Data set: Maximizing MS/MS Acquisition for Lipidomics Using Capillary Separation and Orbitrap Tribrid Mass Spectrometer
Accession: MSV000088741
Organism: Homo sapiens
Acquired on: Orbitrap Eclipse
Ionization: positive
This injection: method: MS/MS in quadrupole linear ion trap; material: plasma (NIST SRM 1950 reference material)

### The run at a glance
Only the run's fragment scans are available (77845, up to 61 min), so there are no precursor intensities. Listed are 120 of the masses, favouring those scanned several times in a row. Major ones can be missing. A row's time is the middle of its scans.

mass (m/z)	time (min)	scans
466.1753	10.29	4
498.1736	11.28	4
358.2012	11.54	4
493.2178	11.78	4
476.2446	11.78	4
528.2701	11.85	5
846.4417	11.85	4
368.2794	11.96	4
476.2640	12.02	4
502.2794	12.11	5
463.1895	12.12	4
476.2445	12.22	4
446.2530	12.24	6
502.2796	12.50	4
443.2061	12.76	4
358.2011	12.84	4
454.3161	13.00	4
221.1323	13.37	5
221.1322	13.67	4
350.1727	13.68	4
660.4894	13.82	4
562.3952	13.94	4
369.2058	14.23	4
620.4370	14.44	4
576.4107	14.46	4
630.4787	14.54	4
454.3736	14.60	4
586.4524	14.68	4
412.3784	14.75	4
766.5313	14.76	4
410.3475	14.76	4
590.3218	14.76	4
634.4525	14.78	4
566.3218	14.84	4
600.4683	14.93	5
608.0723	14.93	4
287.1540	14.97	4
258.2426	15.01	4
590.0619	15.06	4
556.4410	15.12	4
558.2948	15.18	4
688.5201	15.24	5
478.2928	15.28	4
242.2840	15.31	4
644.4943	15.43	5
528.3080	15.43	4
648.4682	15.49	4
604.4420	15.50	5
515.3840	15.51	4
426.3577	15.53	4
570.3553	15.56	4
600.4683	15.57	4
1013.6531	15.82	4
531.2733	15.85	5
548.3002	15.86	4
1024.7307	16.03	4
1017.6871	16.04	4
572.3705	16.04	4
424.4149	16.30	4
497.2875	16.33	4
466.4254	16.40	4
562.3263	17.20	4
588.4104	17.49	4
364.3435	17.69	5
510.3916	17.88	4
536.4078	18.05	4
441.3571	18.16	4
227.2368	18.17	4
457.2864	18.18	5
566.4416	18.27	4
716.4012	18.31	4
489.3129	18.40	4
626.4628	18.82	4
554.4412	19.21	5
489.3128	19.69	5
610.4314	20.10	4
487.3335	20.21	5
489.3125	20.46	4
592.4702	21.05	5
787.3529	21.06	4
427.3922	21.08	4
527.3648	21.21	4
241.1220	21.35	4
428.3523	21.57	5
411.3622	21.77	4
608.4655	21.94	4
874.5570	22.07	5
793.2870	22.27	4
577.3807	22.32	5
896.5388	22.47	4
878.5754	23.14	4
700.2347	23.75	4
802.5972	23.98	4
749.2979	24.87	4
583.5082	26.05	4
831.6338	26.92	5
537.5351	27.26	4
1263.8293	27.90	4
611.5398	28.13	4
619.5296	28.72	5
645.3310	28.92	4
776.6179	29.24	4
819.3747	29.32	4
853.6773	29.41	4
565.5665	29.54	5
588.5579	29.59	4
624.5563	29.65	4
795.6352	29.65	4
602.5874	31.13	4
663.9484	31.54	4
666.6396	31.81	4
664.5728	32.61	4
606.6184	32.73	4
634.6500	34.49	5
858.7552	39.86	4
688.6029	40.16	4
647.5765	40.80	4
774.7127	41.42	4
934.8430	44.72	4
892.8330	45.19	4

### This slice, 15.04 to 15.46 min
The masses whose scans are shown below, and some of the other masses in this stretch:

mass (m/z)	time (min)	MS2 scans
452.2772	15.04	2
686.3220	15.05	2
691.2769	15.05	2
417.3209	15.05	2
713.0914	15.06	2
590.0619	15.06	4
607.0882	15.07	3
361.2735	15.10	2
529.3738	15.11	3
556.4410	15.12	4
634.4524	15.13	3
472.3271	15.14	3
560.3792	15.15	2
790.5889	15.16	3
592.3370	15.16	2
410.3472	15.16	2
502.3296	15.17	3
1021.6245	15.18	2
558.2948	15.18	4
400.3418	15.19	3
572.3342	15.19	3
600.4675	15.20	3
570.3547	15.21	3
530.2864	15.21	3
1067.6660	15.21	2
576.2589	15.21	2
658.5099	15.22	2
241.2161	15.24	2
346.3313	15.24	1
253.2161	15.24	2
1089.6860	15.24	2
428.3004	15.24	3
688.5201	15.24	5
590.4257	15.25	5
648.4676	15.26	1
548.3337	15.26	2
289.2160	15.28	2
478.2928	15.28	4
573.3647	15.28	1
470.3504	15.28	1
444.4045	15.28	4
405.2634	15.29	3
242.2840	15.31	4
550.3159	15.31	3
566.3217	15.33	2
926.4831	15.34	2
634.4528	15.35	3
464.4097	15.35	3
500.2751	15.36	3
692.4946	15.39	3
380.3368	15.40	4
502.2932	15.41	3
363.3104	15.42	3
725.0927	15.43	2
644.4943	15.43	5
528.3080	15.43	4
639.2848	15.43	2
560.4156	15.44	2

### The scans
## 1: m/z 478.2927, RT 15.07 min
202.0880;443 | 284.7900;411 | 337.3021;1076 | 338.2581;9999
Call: Ion formula probably C23H45NO7P+. A better scan would help confirm this. (p = 0.74)

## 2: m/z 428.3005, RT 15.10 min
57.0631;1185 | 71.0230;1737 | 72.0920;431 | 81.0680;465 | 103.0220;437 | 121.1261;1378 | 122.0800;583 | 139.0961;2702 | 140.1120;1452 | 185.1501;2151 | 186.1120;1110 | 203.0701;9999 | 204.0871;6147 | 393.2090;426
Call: Ion formula probably C23H42NO6+. (p = 0.85).
Peaks:
  122.0800 = C4H12NO3+
  186.1120 = C9H16NO3+
  203.0701 = C12H11O3+
  204.0871 = C8H14NO5+

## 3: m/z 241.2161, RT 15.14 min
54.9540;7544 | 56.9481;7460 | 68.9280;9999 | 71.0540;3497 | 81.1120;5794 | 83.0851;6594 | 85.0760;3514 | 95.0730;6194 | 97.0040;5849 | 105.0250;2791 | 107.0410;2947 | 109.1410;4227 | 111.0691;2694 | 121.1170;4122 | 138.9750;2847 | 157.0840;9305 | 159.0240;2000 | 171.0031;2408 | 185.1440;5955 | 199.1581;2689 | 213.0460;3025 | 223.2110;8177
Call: Ion formula probably C15H29O2+. Much of the strong signal is not assigned to this ion.

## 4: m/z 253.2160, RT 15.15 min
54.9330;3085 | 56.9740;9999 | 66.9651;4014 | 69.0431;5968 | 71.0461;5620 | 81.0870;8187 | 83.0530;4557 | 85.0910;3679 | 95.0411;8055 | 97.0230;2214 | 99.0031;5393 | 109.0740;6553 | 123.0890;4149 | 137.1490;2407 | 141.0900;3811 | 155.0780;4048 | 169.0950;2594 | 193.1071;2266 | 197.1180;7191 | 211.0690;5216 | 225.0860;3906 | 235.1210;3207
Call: Ion formula probably C16H29O2+. Much of the strong signal is not assigned to this ion.

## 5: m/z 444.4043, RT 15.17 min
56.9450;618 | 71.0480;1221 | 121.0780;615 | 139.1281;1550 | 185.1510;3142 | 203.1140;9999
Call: Composition C26H54NO4+; not identified further. A better scan would help confirm this.

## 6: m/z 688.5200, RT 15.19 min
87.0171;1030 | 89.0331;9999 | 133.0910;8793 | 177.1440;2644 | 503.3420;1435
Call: Ion formula probably C34H74NO12+. A better scan would help confirm this. Much of the strong signal is not assigned to this ion.

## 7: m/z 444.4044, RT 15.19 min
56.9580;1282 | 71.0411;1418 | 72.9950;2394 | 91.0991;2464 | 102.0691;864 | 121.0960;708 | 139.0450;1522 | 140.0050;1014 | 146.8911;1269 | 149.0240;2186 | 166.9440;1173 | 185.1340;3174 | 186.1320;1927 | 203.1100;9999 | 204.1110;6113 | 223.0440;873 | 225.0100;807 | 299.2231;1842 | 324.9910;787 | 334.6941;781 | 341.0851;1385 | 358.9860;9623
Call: Ion formula probably C26H54NO4+. A better scan would help confirm this. Much of the strong signal is not assigned to this ion.

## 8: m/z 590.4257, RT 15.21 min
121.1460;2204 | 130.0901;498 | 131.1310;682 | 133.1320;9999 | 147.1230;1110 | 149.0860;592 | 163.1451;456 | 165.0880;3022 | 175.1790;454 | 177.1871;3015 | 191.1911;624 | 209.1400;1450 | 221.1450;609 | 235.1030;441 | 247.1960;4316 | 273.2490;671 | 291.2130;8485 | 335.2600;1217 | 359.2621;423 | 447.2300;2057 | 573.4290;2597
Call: Composition C31H60NO9+; not identified further. A better scan would help confirm this. Much of the strong signal is not assigned to this ion.

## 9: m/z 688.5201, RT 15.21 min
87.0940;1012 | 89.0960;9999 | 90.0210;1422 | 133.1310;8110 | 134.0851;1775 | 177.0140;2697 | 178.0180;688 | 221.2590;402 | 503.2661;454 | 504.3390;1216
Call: Ion formula probably C34H74NO12+. A better scan would help confirm this. Much of the strong signal is not assigned to this ion.

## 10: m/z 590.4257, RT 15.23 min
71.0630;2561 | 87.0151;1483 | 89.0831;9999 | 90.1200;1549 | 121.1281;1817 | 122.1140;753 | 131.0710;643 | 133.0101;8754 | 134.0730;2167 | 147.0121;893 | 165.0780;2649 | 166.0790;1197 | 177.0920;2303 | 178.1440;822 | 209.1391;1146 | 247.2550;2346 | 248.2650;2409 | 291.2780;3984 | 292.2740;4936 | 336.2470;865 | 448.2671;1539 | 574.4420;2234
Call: Ion formula probably C31H60NO9+. A better scan would help confirm this. Much of the strong signal is not assigned to this ion.

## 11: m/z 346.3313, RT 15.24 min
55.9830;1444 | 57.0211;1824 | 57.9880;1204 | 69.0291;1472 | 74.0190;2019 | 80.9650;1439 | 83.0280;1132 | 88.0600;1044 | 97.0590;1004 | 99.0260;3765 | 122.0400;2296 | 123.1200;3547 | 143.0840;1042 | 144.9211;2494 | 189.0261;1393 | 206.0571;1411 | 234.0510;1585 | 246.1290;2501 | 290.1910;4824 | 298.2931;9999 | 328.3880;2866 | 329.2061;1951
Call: Ion formula probably C20H44NO3+.

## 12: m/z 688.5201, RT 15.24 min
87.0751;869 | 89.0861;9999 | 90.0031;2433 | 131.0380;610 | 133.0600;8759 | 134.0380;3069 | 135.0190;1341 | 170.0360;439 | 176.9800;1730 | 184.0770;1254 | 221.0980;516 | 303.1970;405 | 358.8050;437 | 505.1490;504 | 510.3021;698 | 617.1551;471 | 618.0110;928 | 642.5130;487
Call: Ion formula probably C34H74NO12+. A better scan would help confirm this. Much of the strong signal is not assigned to this ion.

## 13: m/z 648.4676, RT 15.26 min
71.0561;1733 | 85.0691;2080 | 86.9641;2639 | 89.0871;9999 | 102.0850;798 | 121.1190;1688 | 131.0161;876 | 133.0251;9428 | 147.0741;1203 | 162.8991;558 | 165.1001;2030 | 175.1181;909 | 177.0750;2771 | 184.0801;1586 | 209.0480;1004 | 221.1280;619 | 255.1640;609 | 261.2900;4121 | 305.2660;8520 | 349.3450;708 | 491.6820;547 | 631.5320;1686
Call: Composition C34H66NO10+; not identified further. A better scan would help confirm this. Much of the strong signal is not assigned to this ion.

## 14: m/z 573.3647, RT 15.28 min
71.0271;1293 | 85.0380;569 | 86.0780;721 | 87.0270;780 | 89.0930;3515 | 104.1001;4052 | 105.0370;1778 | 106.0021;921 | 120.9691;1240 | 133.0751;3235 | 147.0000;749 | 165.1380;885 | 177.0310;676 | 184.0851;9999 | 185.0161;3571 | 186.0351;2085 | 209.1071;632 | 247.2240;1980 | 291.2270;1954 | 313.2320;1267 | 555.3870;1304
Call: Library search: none. Formula: undetermined.

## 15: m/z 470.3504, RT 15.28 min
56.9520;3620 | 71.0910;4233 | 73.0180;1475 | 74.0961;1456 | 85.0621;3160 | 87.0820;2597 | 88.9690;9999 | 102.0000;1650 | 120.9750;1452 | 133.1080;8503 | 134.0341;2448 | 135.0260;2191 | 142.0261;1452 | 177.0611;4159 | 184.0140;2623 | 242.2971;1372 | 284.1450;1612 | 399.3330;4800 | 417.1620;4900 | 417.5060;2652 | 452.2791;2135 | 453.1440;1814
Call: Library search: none. Formula: undetermined.

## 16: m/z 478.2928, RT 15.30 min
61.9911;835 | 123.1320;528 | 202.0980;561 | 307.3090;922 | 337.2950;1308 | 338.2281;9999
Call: Composition C23H45NO7P+; not identified further. A better scan would help confirm this.

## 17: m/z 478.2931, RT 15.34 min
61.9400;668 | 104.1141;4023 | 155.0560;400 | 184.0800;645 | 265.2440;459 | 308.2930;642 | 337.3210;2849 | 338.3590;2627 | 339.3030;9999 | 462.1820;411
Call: Tentatively the lipid LPE 18:2 (C23H44NO7P, [M+H]+). A better scan would help confirm this. (p = 0.56).
Peaks:
  308.2930 = C20H38NO+

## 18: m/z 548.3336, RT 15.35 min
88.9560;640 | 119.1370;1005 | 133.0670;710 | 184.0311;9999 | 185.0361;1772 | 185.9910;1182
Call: Ion formula probably C27H51NO8P+. A better scan would help confirm this. (p = 0.71)

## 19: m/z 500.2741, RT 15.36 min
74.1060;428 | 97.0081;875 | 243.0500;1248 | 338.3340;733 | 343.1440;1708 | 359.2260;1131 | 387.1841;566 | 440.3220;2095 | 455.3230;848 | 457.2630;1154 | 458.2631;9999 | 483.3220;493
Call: Appears at about the same time as scan 17, and together they fit one molecule, C23H44NO7P, as [M+H]+ there and [M+Na]+ here. Likely the lipid LPE 18:2 (C23H44NO7P, [M+Na]+). A better scan would help confirm this. (p = 0.90).
Peaks:
  458.2631 = C21H42NNaO6P+ (loss of C2H2O)

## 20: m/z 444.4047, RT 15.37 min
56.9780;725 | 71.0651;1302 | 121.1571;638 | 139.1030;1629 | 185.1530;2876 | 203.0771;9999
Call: Composition C26H54NO4+; not identified further. A better scan would help confirm this. Much of the strong signal is not assigned to this ion.

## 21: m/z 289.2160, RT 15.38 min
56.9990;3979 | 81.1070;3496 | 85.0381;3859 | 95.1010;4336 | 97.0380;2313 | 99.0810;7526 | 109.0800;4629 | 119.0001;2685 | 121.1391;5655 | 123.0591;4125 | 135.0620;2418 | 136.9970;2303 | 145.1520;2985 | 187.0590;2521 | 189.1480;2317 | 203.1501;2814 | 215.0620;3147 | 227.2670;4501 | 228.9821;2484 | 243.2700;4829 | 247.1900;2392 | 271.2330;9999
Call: Ion formula probably C19H29O2+. Much of the strong signal is not assigned to this ion.

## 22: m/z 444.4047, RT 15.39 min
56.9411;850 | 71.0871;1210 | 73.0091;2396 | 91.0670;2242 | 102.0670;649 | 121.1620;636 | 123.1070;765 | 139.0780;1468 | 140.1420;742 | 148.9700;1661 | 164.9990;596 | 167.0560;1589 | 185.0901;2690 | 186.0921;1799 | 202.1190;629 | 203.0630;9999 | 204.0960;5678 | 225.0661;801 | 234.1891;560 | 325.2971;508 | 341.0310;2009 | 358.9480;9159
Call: Composition C26H54NO4+; not identified further. A better scan would help confirm this. Much of the strong signal is not assigned to this ion.

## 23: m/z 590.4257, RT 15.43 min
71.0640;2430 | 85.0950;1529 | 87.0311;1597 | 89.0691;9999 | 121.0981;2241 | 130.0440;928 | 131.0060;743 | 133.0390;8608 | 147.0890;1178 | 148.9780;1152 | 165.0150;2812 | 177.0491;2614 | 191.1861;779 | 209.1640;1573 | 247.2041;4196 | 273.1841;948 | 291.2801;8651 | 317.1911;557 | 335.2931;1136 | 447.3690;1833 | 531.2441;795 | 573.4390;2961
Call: Composition C31H60NO9+; not identified further. A better scan would help confirm this. Much of the strong signal is not assigned to this ion.

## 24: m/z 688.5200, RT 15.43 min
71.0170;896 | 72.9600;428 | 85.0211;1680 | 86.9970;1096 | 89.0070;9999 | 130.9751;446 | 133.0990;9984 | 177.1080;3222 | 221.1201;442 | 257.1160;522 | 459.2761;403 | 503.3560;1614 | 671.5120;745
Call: Ion formula probably C34H74NO12+. A better scan would help confirm this. Much of the strong signal is not assigned to this ion.

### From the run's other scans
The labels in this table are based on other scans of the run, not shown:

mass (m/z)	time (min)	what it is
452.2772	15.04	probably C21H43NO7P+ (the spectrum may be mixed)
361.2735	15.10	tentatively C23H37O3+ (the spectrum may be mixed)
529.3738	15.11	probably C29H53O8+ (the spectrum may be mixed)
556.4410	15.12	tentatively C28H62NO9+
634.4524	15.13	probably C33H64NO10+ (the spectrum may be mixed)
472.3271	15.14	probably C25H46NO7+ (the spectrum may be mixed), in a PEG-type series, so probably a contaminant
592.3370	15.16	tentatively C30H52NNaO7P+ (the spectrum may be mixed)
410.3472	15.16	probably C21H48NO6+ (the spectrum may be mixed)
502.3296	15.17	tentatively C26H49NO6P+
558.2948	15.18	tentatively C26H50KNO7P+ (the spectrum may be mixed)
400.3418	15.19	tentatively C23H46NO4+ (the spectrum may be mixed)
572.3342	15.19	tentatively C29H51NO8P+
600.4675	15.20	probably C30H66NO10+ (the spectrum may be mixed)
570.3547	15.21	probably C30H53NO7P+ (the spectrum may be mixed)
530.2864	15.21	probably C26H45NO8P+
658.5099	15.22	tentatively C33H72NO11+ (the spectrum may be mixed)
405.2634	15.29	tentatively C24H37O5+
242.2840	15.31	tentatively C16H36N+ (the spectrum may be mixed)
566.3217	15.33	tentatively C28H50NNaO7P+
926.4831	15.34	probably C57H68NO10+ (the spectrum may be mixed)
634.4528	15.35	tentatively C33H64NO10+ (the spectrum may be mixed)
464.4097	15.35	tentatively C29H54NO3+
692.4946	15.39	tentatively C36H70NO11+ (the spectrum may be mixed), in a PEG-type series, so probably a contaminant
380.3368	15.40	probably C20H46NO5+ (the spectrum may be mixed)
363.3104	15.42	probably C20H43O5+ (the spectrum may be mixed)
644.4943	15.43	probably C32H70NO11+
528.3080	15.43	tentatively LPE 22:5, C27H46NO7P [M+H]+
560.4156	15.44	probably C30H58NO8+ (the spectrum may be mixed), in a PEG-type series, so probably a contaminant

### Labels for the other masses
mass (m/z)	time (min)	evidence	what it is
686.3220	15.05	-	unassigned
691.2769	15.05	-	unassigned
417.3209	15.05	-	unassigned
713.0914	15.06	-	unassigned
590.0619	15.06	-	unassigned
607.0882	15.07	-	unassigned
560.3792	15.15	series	probably a PEG-type polymer or detergent, one of a series with steps of C2H4O
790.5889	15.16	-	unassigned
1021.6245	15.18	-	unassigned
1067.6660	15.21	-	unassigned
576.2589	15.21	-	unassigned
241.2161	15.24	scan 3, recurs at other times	tentatively C15H29O2+ (the spectrum may be mixed) (perhaps background, or a peak's tail)
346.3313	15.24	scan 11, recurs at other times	tentatively C20H44NO3+ (perhaps background, or a peak's tail)
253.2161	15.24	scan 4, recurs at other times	tentatively C16H29O2+ (the spectrum may be mixed) (perhaps background, or a peak's tail)
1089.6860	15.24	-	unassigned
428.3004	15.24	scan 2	tentatively C23H42NO6+, in a PEG-type series, so probably a contaminant
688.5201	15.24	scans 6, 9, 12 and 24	tentatively C34H74NO12+ (the spectrum may be mixed)
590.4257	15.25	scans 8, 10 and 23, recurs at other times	probably C31H60NO9+ (the spectrum may be mixed) (perhaps background, or a peak's tail)
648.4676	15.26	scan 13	probably C34H66NO10+ (the spectrum may be mixed)
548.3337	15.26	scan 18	tentatively C27H51NO8P+
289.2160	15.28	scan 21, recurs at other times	tentatively C19H29O2+ (the spectrum may be mixed) (perhaps background, or a peak's tail)
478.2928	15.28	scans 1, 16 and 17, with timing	probably [M+H]+ of the molecule that gives 500.2751 (likely LPE 18:2)
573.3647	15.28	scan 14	unassigned
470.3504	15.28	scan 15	unassigned
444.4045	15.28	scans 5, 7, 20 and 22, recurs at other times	probably C26H54NO4+ (perhaps background, or a peak's tail)
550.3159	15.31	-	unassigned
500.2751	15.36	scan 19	likely LPE 18:2, C23H44NO7P [M+Na]+
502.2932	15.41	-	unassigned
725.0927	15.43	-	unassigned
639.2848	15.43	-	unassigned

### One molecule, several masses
- At 15.36 min, 2 masses probably come from one molecule, likely LPE 18:2 (C23H44NO7P): 500.2751 [M+Na]+ and 478.2928 [M+H]+.